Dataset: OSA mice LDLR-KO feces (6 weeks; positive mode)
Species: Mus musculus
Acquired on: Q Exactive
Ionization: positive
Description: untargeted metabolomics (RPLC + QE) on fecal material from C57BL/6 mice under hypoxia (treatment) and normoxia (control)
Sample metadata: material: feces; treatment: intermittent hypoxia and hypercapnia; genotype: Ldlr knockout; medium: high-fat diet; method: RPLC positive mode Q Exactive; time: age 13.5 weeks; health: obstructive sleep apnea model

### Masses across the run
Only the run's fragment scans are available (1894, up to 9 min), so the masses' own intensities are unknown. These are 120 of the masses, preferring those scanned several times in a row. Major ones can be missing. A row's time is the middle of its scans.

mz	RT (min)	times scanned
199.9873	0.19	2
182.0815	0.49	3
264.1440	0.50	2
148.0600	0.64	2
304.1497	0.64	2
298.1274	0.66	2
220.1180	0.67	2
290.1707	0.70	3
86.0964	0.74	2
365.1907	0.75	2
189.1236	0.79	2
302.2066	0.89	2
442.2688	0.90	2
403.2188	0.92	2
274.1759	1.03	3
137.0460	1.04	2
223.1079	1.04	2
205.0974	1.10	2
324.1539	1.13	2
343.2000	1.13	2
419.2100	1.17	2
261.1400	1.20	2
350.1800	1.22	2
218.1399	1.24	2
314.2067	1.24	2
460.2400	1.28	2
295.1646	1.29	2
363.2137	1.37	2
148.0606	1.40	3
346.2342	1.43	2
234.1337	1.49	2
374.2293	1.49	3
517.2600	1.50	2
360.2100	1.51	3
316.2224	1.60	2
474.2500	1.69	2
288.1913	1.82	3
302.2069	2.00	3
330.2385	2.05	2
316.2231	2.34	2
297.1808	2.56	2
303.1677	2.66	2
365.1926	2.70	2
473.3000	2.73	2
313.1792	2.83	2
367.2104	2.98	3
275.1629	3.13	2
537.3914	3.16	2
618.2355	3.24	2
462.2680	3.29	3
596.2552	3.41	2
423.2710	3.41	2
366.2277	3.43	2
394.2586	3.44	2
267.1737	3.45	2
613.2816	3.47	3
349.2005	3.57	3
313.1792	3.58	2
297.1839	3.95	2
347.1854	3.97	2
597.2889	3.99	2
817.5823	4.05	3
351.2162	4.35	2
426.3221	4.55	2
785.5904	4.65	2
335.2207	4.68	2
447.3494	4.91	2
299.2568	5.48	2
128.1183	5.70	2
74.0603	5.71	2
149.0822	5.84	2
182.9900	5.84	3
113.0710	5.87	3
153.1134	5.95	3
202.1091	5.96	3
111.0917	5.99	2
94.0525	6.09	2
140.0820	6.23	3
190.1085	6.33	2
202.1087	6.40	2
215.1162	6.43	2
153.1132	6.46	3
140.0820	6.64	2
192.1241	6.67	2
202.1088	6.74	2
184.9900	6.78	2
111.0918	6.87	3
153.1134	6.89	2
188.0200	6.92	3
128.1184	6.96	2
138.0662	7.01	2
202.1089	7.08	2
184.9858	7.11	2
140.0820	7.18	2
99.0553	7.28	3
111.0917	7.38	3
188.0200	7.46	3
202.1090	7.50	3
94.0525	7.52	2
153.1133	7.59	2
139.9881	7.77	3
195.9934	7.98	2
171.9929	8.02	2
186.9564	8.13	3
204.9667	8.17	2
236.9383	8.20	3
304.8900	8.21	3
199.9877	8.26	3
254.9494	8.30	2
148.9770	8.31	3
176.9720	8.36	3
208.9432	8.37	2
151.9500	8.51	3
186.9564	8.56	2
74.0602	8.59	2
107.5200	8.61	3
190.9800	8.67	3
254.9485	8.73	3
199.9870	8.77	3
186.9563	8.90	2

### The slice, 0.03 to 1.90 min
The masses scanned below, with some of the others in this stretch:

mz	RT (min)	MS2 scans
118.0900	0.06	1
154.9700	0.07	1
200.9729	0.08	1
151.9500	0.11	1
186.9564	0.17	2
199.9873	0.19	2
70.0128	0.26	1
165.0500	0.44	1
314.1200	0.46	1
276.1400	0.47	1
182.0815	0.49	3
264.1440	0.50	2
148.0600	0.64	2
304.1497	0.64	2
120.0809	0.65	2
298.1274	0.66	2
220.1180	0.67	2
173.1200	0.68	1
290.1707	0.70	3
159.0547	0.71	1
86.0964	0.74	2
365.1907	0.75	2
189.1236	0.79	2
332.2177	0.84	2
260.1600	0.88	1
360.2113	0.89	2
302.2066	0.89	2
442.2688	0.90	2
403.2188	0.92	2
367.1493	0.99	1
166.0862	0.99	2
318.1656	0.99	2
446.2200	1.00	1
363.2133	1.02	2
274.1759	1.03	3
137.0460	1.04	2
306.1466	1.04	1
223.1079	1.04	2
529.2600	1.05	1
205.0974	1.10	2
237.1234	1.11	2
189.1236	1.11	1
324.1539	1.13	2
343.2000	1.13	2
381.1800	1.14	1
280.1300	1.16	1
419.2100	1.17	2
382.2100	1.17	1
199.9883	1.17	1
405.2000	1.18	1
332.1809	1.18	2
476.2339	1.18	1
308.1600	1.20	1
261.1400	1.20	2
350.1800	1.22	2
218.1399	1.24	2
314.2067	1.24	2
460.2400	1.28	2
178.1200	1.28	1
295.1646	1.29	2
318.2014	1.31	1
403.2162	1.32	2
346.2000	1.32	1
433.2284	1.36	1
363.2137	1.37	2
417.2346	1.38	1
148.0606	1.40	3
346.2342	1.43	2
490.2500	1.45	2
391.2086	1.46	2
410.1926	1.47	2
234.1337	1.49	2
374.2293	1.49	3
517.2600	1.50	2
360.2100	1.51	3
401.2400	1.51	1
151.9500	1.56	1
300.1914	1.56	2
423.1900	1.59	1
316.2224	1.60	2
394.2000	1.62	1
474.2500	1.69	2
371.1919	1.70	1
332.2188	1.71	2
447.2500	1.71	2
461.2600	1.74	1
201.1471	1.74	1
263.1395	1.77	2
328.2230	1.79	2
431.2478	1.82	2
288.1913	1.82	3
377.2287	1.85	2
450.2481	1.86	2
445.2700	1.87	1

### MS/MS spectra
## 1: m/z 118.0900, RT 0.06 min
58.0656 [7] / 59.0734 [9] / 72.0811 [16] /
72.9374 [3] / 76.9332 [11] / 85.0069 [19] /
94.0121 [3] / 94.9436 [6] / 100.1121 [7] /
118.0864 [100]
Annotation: Not annotated.

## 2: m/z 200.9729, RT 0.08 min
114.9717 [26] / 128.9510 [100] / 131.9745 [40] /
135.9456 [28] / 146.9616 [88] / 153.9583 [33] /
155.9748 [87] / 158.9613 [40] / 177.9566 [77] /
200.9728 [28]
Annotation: Reads as inorganic or metal-containing ion. A better scan would help confirm this.

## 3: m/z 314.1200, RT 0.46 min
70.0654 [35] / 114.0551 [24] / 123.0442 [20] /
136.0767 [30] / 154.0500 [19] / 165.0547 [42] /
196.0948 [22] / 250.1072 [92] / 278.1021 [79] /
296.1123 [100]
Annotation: Ion formula probably C12H21NNaO7+. This ion alone may not settle the call.
Peak formulas, by exact mass:
  m/z 70.0654 C4H8N+
  m/z 114.0551 C5H8NO2+
  m/z 123.0442 C7H7O2+
  m/z 136.0767 C8H10NO+
  m/z 154.0500 C7H8NO3+
  m/z 165.0547 C9H9O3+
  m/z 196.0948 C8H15NNaO3+ (loss of C4H6O4)
  m/z 296.1123 C12H19NNaO6+ (loss of H2O)

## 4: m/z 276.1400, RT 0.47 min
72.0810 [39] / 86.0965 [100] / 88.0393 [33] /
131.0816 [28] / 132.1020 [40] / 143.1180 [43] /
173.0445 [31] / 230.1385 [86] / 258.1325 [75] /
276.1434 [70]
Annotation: By mass alone: 86.0965 C5H12N+, 72.0810 C4H10N+. Possible markers: 86.0965 (leucine or isoleucine immonium).

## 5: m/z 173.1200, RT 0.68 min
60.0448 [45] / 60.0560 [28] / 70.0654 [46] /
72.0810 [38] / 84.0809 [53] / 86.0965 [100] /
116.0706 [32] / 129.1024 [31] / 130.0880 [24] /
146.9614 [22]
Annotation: No annotation.

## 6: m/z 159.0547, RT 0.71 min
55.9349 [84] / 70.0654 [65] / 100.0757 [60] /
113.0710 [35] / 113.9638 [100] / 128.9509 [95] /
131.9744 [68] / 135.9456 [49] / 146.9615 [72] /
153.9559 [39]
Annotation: Unknown.

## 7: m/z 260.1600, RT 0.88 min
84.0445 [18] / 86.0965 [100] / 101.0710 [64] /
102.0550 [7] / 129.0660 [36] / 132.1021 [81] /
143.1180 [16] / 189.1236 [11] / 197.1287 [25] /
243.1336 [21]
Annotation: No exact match. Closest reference: gamma-Glutamylleucine, CC(C)CC(NC(=O)CCC(N)C(=O)O)C(=O)O ([M+H]+ 261.1445), shifted by -0.9840 (+HN -O). Ion C11H22N3O4+, neutral C11H21N3O4. The link is tentative.
Peak formulas, by exact mass:
  m/z 84.0445 C4H6NO+ (loss of C7H16N2O3)
  m/z 86.0965 C5H12N+ (loss of C6H10N2O4)
  m/z 101.0710 C4H9N2O+ (loss of C7H13NO3)
  m/z 102.0550 C4H8NO2+ (loss of C7H14N2O2)
  m/z 129.0660 C5H9N2O2+ (loss of C6H13NO2)
  m/z 132.1021 C6H14NO2+ (loss of C5H8N2O2)
  m/z 197.1287 C10H17N2O2+ (loss of CH5NO2)
  m/z 243.1336 C11H19N2O4+ (loss of NH3)

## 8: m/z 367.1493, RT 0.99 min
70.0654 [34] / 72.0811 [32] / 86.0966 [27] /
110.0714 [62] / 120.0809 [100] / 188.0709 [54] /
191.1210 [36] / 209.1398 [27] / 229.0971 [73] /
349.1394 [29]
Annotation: Ion C17H23N2O7+, likely [M+H]+ of C17H22N2O7; structure open.
Peak formulas, by exact mass:
  m/z 70.0654 C4H8N+
  m/z 72.0811 C4H10N+
  m/z 86.0966 C5H12N+
  m/z 120.0809 C8H10N+
  m/z 188.0709 C11H10NO2+ (loss of C6H13NO5)
  m/z 229.0971 C13H13N2O2+ (loss of C4H10O5)
  m/z 349.1394 C17H21N2O6+ (loss of H2O)
Ranked candidates for C17H22N2O7 [M+H]+:
  1-beta-D-Glucopyranosyl-L-tryptophan, NC(Cc1cn(C2OC(CO)C(O)C(O)C2O)c2ccccc12)C(=O)O 0.09
  Tryptophan 2-C-mannoside, NC(Cc1c(C2OC(CO)C(O)C(O)C2O)[nH]c2ccccc12)C(=O)O 0.06
  not listed 0.85

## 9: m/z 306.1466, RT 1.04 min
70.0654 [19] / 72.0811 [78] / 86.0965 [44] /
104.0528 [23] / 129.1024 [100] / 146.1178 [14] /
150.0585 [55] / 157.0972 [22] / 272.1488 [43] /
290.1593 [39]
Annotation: Ion C12H24N3O4S+, likely [M+H]+ of C12H23N3O4S; structure open. Class: Carboxylic acids and derivatives.
Peak formulas, by exact mass:
  m/z 70.0654 C4H8N+
  m/z 72.0811 C4H10N+
  m/z 86.0965 C5H12N+
  m/z 104.0528 C4H10NS+
  m/z 129.1024 C6H13N2O+ (loss of C6H11NO3S)
  m/z 146.1178 C7H16NO2+ (loss of C5H8N2O2S)
  m/z 150.0585 C5H12NO2S+ (loss of C7H12N2O2)
  m/z 157.0972 C7H13N2O2+ (loss of C5H11NO2S)
Ranked candidates for C12H23N3O4S [M+H]+:
  Val-Gly-Met, CSCCC(NC(=O)CNC(=O)C(N)C(C)C)C(=O)O 0.23
  Gly-Val-Met, CSCCC(NC(=O)C(NC(=O)CN)C(C)C)C(=O)O 0.10
  not listed 0.67

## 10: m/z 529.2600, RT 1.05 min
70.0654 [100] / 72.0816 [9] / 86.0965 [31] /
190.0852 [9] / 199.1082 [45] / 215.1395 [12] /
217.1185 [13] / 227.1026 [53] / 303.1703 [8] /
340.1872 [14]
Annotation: Ion C22H37N6O9+, likely [M+H]+ of C22H36N6O9; structure open. Class: Polypeptides.
Peak formulas, by exact mass:
  m/z 70.0654 C4H8N+
  m/z 72.0816 C4H10N+
  m/z 86.0965 C5H12N+
  m/z 199.1082 C9H15N2O3+
  m/z 215.1395 C10H19N2O3+
  m/z 303.1703 C17H23N2O3+
  m/z 340.1872 C16H26N3O5+ (loss of C6H11N3O4)

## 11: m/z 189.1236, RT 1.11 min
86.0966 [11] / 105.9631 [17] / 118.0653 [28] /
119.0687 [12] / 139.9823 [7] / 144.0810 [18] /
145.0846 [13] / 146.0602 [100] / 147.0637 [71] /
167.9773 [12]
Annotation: Ion C8H17N2O3+, likely [M+H]+ of C8H16N2O3; structure open. Some main peaks are unassigned, so the spectrum may be mixed.

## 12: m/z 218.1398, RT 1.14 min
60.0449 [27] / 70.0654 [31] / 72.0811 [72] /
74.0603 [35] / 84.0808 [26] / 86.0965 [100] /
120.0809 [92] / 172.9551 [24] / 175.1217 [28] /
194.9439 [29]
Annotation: The ion is C10H20NO4+. Class: Carboxylic acids and derivatives.
Peak formulas, by exact mass:
  m/z 60.0449 C2H6NO+ (loss of C8H14O3)
  m/z 70.0654 C4H8N+ (loss of C6H12O4)
  m/z 72.0811 C4H10N+ (loss of C6H10O4)
  m/z 74.0603 C3H8NO+ (loss of C7H12O3)
  m/z 84.0808 C5H10N+ (loss of C5H10O4)
  m/z 86.0965 C5H12N+ (loss of C5H8O4)
  m/z 120.0809 C8H10N+

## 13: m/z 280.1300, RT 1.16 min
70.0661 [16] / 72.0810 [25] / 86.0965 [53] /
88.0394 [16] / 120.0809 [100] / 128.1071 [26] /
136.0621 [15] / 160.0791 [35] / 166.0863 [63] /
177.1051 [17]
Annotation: Ion C13H18N3O4+, likely [M+H]+ of C13H17N3O4; structure open. Class: Carboxylic acids and derivatives.
Peak formulas, by exact mass:
  m/z 70.0661 C4H8N+
  m/z 72.0810 C4H10N+
  m/z 86.0965 C5H12N+ (loss of C8H6N2O4)
  m/z 88.0394 C3H6NO2+ (loss of C10H12N2O2)
  m/z 120.0809 C8H10N+ (loss of C5H8N2O4)
  m/z 128.1071 C7H14NO+ (loss of C6H4N2O3)
  m/z 166.0863 C9H12NO2+ (loss of C4H6N2O2)
Ranked candidates for C13H17N3O4 [M+H]+:
  Gly-Gly-Phe, NCC(=O)NCC(=O)NC(Cc1ccccc1)C(=O)O 0.24
  not listed 0.76

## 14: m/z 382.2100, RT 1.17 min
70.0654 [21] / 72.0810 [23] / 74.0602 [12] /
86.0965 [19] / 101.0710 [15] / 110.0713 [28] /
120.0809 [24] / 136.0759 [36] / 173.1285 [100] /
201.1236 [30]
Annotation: By mass alone: 120.0809 C8H10N+, 101.0710 C4H9N2O+, 86.0965 C5H12N+, 74.0602 C3H8NO+, 72.0810 C4H10N+, 70.0654 C4H8N+. Possible markers: 120.0809 (phenylalanine immonium), 86.0965 (leucine or isoleucine immonium), 70.0654 (proline immonium).

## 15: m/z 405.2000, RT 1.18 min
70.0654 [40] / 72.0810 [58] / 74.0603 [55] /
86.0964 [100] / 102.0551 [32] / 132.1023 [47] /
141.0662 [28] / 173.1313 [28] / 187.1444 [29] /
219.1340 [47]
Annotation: Ion C16H29N4O8+, likely [M+H]+ of C16H28N4O8; structure open. Class: Polypeptides.
Peak formulas, by exact mass:
  m/z 70.0654 C4H8N+
  m/z 72.0810 C4H10N+
  m/z 74.0603 C3H8NO+
  m/z 86.0964 C5H12N+
  m/z 102.0551 C4H8NO2+
  m/z 132.1023 C6H14NO2+
  m/z 141.0662 C6H9N2O2+
  m/z 187.1444 C9H19N2O2+
  m/z 219.1340 C9H19N2O4+ (loss of C7H10N2O4)

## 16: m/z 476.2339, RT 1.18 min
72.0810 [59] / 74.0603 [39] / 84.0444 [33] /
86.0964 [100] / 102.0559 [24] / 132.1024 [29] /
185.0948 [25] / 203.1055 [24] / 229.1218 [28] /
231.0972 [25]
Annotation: Ion formula probably C19H34N5O9+.
Peak formulas, by exact mass:
  m/z 72.0810 C4H10N+
  m/z 74.0603 C3H8NO+
  m/z 84.0444 C4H6NO+
  m/z 86.0964 C5H12N+
  m/z 102.0559 C4H8NO2+
  m/z 132.1024 C6H14NO2+
  m/z 185.0948 C11H11N3+•
  m/z 229.1218 C15H17O2+
  m/z 231.0972 C9H15N2O5+

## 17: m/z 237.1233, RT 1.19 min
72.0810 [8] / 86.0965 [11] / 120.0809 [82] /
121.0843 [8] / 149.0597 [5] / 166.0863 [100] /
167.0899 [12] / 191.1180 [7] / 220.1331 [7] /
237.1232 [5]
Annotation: Ion C12H17N2O3+, likely [M+H]+ of C12H16N2O3; structure open. Class: Carboxylic acids and derivatives.
Peak formulas, by exact mass:
  m/z 72.0810 C4H10N+ (loss of C8H7NO3)
  m/z 86.0965 C5H12N+ (loss of C7H5NO3)
  m/z 120.0809 C8H10N+ (loss of C4H7NO3)
  m/z 149.0597 C9H9O2+ (loss of C3H8N2O)
  m/z 166.0863 C9H12NO2+ (loss of C3H5NO)
  m/z 191.1180 C11H15N2O+ (loss of CH2O2)
  m/z 237.1232 C12H17N2O3+ precursor
Ranked candidates for C12H16N2O3 [M+H]+:
  Ala-phe, CC(N)C(=O)NC(Cc1ccccc1)C(=O)O 0.26
  beta-Ala-Phe, NCCC(=O)NC(Cc1ccccc1)C(=O)O 0.05
  2-[[2-(methylamino)acetyl]amino]-3-phenylpropanoic acid, CNCC(=O)NC(Cc1ccccc1)C(=O)O (in silico) 0.03
  not listed 0.66

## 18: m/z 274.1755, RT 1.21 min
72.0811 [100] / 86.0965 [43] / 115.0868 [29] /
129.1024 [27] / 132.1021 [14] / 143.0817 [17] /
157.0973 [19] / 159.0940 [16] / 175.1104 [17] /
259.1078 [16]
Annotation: Ion C12H24N3O4+, likely [M+H]+ of C12H23N3O4; structure open.
Peak formulas, by exact mass:
  m/z 72.0811 C4H10N+
  m/z 86.0965 C5H12N+ (loss of C7H12N2O4)
  m/z 115.0868 C5H11N2O+ (loss of C7H13NO3)
  m/z 129.1024 C6H13N2O+ (loss of C6H11NO3)
  m/z 132.1021 C6H14NO2+ (loss of C6H10N2O2)
  m/z 143.0817 C6H11N2O2+ (loss of C6H13NO2)
  m/z 157.0973 C7H13N2O2+ (loss of C5H11NO2)
  m/z 175.1104 C10H13N3+•

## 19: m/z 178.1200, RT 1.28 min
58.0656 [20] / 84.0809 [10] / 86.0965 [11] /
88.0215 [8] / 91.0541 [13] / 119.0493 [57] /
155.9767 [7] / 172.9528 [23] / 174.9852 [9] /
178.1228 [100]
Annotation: Ion C11H16NO+, likely [M+H]+ of C11H15NO; structure open.
Peak formulas, by exact mass:
  m/z 58.0656 C3H8N+ (loss of C8H8O)
  m/z 84.0809 C5H10N+ (loss of C6H6O)
  m/z 86.0965 C5H12N+ (loss of C6H4O)
  m/z 91.0541 C7H7+ (loss of C4H9NO)
  m/z 119.0493 C8H7O+ (loss of C3H9N)
  m/z 178.1228 C11H16NO+ precursor

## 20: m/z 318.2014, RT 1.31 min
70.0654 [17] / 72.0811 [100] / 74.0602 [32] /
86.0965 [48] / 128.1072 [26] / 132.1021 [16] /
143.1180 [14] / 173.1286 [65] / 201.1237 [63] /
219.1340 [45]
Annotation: Ion C14H28N3O5+, likely [M+H]+ of C14H27N3O5; structure open.
Peak formulas, by exact mass:
  m/z 70.0654 C4H8N+
  m/z 72.0811 C4H10N+
  m/z 74.0602 C3H8NO+
  m/z 86.0965 C5H12N+
  m/z 128.1072 C7H14NO+ (loss of C7H14N2O4)
  m/z 132.1021 C6H14NO2+ (loss of C8H14N2O3)
  m/z 143.1180 C7H15N2O+ (loss of C7H13NO4)
  m/z 173.1286 C8H17N2O2+ (loss of C6H11NO3)
  m/z 201.1237 C9H17N2O3+ (loss of C5H11NO2)
  m/z 219.1340 C9H19N2O4+ (loss of C5H9NO)
Ranked candidates for C14H27N3O5 [M+H]+:
  Val-Thr-Val, CC(C)C(N)C(=O)NC(C(=O)NC(C(=O)O)C(C)C)C(C)O 0.26
  not listed 0.74

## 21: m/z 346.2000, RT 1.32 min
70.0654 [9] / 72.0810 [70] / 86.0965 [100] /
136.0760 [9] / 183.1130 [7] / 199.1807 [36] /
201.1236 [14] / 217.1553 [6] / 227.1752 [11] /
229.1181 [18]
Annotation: Ion C15H28N3O6+, likely [M+H]+ of C15H27N3O6; structure open.
Peak formulas, by exact mass:
  m/z 70.0654 C4H8N+
  m/z 72.0810 C4H10N+
  m/z 86.0965 C5H12N+
  m/z 136.0760 C8H10NO+
  m/z 183.1130 C9H15N2O2+ (loss of C6H13NO4)
  m/z 199.1807 C11H23N2O+ (loss of C4H5NO5)
  m/z 201.1236 C9H17N2O3+ (loss of C6H11NO3)
  m/z 217.1553 C10H21N2O3+ (loss of C5H7NO3)
  m/z 227.1752 C12H23N2O2+ (loss of C3H5NO4)
  m/z 229.1181 C10H17N2O4+ (loss of C5H11NO2)

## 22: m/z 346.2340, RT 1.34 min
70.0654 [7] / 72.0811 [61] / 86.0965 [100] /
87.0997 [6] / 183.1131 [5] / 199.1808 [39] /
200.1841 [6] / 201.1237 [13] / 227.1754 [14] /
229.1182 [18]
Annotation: Ion C16H32N3O5+, likely [M+H]+ of C16H31N3O5; structure open. Class: Polypeptides.
Peak formulas, by exact mass:
  m/z 70.0654 C4H8N+
  m/z 72.0811 C4H10N+
  m/z 86.0965 C5H12N+
  m/z 183.1131 C9H15N2O2+ (loss of C7H17NO3)
  m/z 199.1808 C11H23N2O+ (loss of C5H9NO4)
  m/z 201.1237 C9H17N2O3+ (loss of C7H15NO2)
  m/z 227.1754 C12H23N2O2+ (loss of C4H9NO3)
  m/z 229.1182 C10H17N2O4+ (loss of C6H15NO)

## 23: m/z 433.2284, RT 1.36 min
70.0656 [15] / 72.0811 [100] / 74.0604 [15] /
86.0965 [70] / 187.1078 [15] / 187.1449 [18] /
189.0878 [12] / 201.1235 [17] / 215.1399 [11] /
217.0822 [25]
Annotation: Ion C18H33N4O8+, likely [M+H]+ of C18H32N4O8; structure open.
Peak formulas, by exact mass:
  m/z 70.0656 C4H8N+
  m/z 72.0811 C4H10N+
  m/z 74.0604 C3H8NO+
  m/z 86.0965 C5H12N+
  m/z 187.1078 C8H15N2O3+
  m/z 187.1449 C9H19N2O2+
  m/z 189.0878 C7H13N2O4+
  m/z 201.1235 C9H17N2O3+
  m/z 215.1399 C10H19N2O3+
  m/z 217.0822 C8H13N2O5+

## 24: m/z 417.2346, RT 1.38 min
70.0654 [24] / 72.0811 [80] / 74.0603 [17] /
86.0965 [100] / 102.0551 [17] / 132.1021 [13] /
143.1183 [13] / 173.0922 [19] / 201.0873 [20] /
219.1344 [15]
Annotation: Ion C18H33N4O7+, likely [M+H]+ of C18H32N4O7; structure open.
Peak formulas, by exact mass:
  m/z 70.0654 C4H8N+
  m/z 72.0811 C4H10N+
  m/z 74.0603 C3H8NO+
  m/z 86.0965 C5H12N+
  m/z 102.0551 C4H8NO2+
  m/z 132.1021 C6H14NO2+
  m/z 143.1183 C7H15N2O+
  m/z 173.0922 C7H13N2O3+
  m/z 201.0873 C8H13N2O4+
  m/z 219.1344 C9H19N2O4+ (loss of C9H14N2O3)

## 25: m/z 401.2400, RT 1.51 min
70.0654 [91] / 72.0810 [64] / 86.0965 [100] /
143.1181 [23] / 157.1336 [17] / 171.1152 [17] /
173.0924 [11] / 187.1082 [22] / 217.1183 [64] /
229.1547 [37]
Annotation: Ion C18H33N4O6+, likely [M+H]+ of C18H32N4O6; structure open.
Peak formulas, by exact mass:
  m/z 70.0654 C4H8N+
  m/z 72.0810 C4H10N+
  m/z 86.0965 C5H12N+
  m/z 143.1181 C7H15N2O+
  m/z 157.1336 C8H17N2O+
  m/z 173.0924 C7H13N2O3+
  m/z 187.1082 C8H15N2O3+
  m/z 217.1183 C9H17N2O4+ (loss of C9H16N2O2)
  m/z 229.1547 C11H21N2O3+ (loss of C7H12N2O3)

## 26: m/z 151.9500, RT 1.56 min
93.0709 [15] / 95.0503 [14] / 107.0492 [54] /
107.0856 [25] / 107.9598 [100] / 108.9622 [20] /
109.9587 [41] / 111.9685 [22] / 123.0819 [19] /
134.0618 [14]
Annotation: Reads as inorganic or metal-containing ion. A better scan would help confirm this.

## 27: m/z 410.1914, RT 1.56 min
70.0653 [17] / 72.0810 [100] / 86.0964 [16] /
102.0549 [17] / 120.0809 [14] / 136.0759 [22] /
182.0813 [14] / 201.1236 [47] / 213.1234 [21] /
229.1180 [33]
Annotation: Ion C19H28N3O7+, likely [M+H]+ of C19H27N3O7; structure open.
Peak formulas, by exact mass:
  m/z 70.0653 C4H8N+
  m/z 72.0810 C4H10N+
  m/z 86.0964 C5H12N+
  m/z 102.0549 C4H8NO2+
  m/z 120.0809 C8H10N+
  m/z 136.0759 C8H10NO+
  m/z 182.0813 C9H12NO3+
  m/z 201.1236 C9H17N2O3+
  m/z 213.1234 C10H17N2O3+ (loss of C9H11NO4)
  m/z 229.1180 C10H17N2O4+ (loss of C9H11NO3)
Ranked candidates for C19H27N3O7 [M+H]+:
  Val-Glu-Tyr, CC(C)C(N)C(=O)NC(CCC(=O)O)C(=O)NC(Cc1ccc(O)cc1)C(=O)O 0.48
  Glu-Val-Tyr, CC(C)C(NC(=O)C(N)CCC(=O)O)C(=O)NC(Cc1ccc(O)cc1)C(=O)O 0.08
  not listed 0.44

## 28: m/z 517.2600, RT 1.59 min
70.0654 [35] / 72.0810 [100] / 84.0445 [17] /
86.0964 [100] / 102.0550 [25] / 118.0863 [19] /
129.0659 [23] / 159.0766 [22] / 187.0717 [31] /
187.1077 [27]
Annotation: Candidate ion formulas, none certain: C28H38KN4O3+ 0.39. By mass alone: 118.0863 C5H12NO2+, 102.0550 C4H8NO2+, 86.0964 C5H12N+, 84.0445 C4H6NO+, 72.0810 C4H10N+, 70.0654 C4H8N+. Possible markers: 86.0964 (leucine or isoleucine immonium), 84.0445 (glutamate or glutamine fragment), 70.0654 (proline immonium).

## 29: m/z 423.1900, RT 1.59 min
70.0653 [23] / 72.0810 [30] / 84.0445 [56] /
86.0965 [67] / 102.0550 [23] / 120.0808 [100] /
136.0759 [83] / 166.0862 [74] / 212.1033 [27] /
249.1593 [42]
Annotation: Ion C19H27N4O7+, likely [M+H]+ of C19H26N4O7; structure open.
Peak formulas, by exact mass:
  m/z 70.0653 C4H8N+
  m/z 72.0810 C4H10N+
  m/z 84.0445 C4H6NO+
  m/z 86.0965 C5H12N+
  m/z 102.0550 C4H8NO2+
  m/z 120.0808 C8H10N+
  m/z 136.0759 C8H10NO+
  m/z 166.0862 C9H12NO2+
  m/z 212.1033 C9H14N3O3+
  m/z 249.1593 C14H21N2O2+ (loss of C5H6N2O5)
Ranked candidates for C19H26N4O7 [M+H]+:
  Gln-Glu-Phe, NC(=O)CCC(N)C(=O)NC(CCC(=O)O)C(=O)NC(Cc1ccccc1)C(=O)O 0.27
  Glu-Gln-Phe, NC(=O)CCC(NC(=O)C(N)CCC(=O)O)C(=O)NC(Cc1ccccc1)C(=O)O 0.10
  not listed 0.63

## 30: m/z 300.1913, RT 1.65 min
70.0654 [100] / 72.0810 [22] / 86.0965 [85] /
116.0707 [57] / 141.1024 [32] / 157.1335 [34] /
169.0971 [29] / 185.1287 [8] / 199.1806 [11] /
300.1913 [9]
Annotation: Ion C14H26N3O4+, likely [M+H]+ of C14H25N3O4; structure open. Class: Carboxylic acids and derivatives.
Peak formulas, by exact mass:
  m/z 70.0654 C4H8N+
  m/z 72.0810 C4H10N+
  m/z 86.0965 C5H12N+
  m/z 116.0707 C5H10NO2+ (loss of C9H16N2O2)
  m/z 141.1024 C7H13N2O+ (loss of C7H13NO3)
  m/z 157.1335 C8H17N2O+ (loss of C6H9NO3)
  m/z 169.0971 C8H13N2O2+ (loss of C6H13NO2)
  m/z 185.1287 C9H17N2O2+ (loss of C5H9NO2)
  m/z 199.1806 C11H23N2O+ (loss of C3H3NO3)
  m/z 300.1913 C14H26N3O4+ precursor
Ranked candidates for C14H25N3O4 [M+H]+:
  Ala-Ile-Pro, CCC(C)C(NC(=O)C(C)N)C(=O)N1CCCC1C(=O)O 0.18
  Ile-Ala-Pro, CCC(C)C(N)C(=O)NC(C)C(=O)N1CCCC1C(=O)O 0.07
  Leu-Ala-Pro, CC(C)CC(N)C(=O)NC(C)C(=O)N1CCCC1C(=O)O 0.06
  not listed 0.69

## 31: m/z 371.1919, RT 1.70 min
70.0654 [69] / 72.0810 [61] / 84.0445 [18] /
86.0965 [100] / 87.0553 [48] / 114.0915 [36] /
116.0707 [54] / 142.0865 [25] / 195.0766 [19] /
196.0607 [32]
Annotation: Ion C16H27N4O6+, likely [M+H]+ of C16H26N4O6; structure open.
Peak formulas, by exact mass:
  m/z 70.0654 C4H8N+
  m/z 72.0810 C4H10N+
  m/z 84.0445 C4H6NO+
  m/z 86.0965 C5H12N+
  m/z 87.0553 C3H7N2O+
  m/z 114.0915 C6H12NO+
  m/z 116.0707 C5H10NO2+
  m/z 142.0865 C7H12NO2+
  m/z 195.0766 C9H11N2O3+ (loss of C7H16N2O3)
  m/z 196.0607 C9H10NO4+ (loss of C7H17N3O2)

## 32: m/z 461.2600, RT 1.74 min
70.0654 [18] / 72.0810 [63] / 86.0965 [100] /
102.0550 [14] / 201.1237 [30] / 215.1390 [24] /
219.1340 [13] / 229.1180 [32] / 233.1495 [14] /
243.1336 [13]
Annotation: Ion C20H37N4O8+, likely [M+H]+ of C20H36N4O8; structure open.
Peak formulas, by exact mass:
  m/z 70.0654 C4H8N+
  m/z 72.0810 C4H10N+
  m/z 86.0965 C5H12N+
  m/z 102.0550 C4H8NO2+
  m/z 201.1237 C9H17N2O3+
  m/z 215.1390 C10H19N2O3+
  m/z 219.1340 C9H19N2O4+
  m/z 229.1180 C10H17N2O4+
  m/z 233.1495 C10H21N2O4+
  m/z 243.1336 C11H19N2O4+

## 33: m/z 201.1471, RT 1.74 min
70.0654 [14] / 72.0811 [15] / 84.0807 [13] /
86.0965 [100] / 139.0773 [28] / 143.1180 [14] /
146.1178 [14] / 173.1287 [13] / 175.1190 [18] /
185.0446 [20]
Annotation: Unassigned.

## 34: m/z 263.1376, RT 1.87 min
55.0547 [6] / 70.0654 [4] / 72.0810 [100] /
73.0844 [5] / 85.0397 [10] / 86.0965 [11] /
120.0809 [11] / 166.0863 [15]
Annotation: The ion is C14H19N2O3+.
Peak formulas, by exact mass:
  m/z 55.0547 C4H7+
  m/z 72.0810 C4H10N+ (loss of C10H9NO3)
  m/z 85.0397 C3H5N2O+ (loss of C11H14O2)
  m/z 86.0965 C5H12N+ (loss of C9H7NO3)
  m/z 120.0809 C8H10N+ (loss of C6H9NO3)
  m/z 166.0863 C9H12NO2+ (loss of C5H7NO)
Ranked candidates for C14H18N2O3 [M+H]+:
  Prolylyphenylalanine, O=C(O)C(Cc1ccccc1)NC(=O)C1CCCN1 0.22
  not listed 0.78

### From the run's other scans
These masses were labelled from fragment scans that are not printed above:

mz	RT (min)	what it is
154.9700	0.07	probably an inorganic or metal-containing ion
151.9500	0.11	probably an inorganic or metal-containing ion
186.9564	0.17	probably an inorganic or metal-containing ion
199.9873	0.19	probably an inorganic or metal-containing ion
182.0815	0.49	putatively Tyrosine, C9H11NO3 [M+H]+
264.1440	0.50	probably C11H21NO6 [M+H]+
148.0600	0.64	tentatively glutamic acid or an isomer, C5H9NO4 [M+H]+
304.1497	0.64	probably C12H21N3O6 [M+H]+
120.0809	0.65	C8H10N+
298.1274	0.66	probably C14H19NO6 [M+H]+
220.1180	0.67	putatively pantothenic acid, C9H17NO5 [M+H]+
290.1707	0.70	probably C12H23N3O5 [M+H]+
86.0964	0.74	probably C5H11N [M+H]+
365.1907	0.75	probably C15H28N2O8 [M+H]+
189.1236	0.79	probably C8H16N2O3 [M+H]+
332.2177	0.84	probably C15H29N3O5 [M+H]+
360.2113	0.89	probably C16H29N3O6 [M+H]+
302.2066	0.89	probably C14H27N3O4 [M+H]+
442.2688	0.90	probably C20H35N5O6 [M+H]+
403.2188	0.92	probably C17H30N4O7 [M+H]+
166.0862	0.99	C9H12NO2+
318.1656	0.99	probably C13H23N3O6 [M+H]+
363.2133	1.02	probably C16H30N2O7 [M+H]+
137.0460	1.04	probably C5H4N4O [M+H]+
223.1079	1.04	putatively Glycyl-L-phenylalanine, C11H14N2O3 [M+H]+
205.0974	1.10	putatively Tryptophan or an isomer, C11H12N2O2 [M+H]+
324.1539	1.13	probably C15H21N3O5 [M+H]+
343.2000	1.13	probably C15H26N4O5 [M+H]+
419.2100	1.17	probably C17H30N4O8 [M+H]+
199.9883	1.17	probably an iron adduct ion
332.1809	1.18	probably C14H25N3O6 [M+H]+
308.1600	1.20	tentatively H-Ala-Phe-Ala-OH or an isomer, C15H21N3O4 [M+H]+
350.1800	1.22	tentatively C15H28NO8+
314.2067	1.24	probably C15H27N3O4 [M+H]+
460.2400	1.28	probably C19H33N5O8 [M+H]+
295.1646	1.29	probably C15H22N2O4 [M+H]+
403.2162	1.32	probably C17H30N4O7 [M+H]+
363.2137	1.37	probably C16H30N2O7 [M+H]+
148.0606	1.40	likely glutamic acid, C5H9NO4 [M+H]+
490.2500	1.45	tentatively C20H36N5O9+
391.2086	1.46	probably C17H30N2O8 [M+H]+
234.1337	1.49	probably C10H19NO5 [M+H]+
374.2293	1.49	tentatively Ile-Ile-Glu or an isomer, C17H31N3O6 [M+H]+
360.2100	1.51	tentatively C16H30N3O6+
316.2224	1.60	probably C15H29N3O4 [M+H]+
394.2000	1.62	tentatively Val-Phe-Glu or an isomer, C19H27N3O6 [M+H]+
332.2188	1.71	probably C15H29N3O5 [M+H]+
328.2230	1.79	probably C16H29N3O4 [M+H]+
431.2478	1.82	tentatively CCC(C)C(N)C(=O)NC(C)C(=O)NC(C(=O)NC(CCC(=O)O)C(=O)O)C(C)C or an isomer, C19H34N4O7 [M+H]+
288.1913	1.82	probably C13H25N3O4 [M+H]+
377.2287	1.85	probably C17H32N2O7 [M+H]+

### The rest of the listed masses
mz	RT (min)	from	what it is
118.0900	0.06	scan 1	no label
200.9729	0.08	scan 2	probably an inorganic or metal-containing ion
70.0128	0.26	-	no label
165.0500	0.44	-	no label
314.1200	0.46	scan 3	tentatively C12H21NNaO7+
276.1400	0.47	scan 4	no label
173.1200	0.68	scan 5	no label
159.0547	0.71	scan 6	no label
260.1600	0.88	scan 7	probably C11H21N3O4 [M+H]+
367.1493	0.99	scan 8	probably C17H22N2O7 [M+H]+
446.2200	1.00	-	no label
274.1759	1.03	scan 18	probably C12H23N3O4 [M+H]+
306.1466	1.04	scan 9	probably C12H23N3O4S [M+H]+
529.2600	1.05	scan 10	probably C22H36N6O9 [M+H]+
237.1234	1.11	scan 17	probably C12H16N2O3 [M+H]+
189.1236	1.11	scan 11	probably C8H16N2O3 [M+H]+ (the spectrum may be mixed)
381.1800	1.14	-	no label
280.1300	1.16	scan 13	probably C13H17N3O4 [M+H]+
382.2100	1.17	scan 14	no label
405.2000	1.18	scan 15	probably C16H28N4O8 [M+H]+
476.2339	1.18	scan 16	tentatively C19H34N5O9+
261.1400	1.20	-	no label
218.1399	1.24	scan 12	C10H20NO4+
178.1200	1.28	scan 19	probably C11H15NO [M+H]+
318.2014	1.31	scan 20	probably C14H27N3O5 [M+H]+
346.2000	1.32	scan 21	probably C15H27N3O6 [M+H]+
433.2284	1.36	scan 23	probably C18H32N4O8 [M+H]+
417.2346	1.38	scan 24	probably C18H32N4O7 [M+H]+
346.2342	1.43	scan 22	probably C16H31N3O5 [M+H]+
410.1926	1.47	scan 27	probably C19H27N3O7 [M+H]+
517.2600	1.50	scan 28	no label
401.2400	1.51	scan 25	probably C18H32N4O6 [M+H]+
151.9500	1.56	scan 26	probably an inorganic or metal-containing ion
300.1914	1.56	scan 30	probably C14H25N3O4 [M+H]+
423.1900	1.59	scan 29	probably C19H26N4O7 [M+H]+
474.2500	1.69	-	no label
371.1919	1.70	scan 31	probably C16H26N4O6 [M+H]+
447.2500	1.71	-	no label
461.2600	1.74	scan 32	probably C20H36N4O8 [M+H]+
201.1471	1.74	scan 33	no label
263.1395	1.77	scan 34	C14H19N2O3+
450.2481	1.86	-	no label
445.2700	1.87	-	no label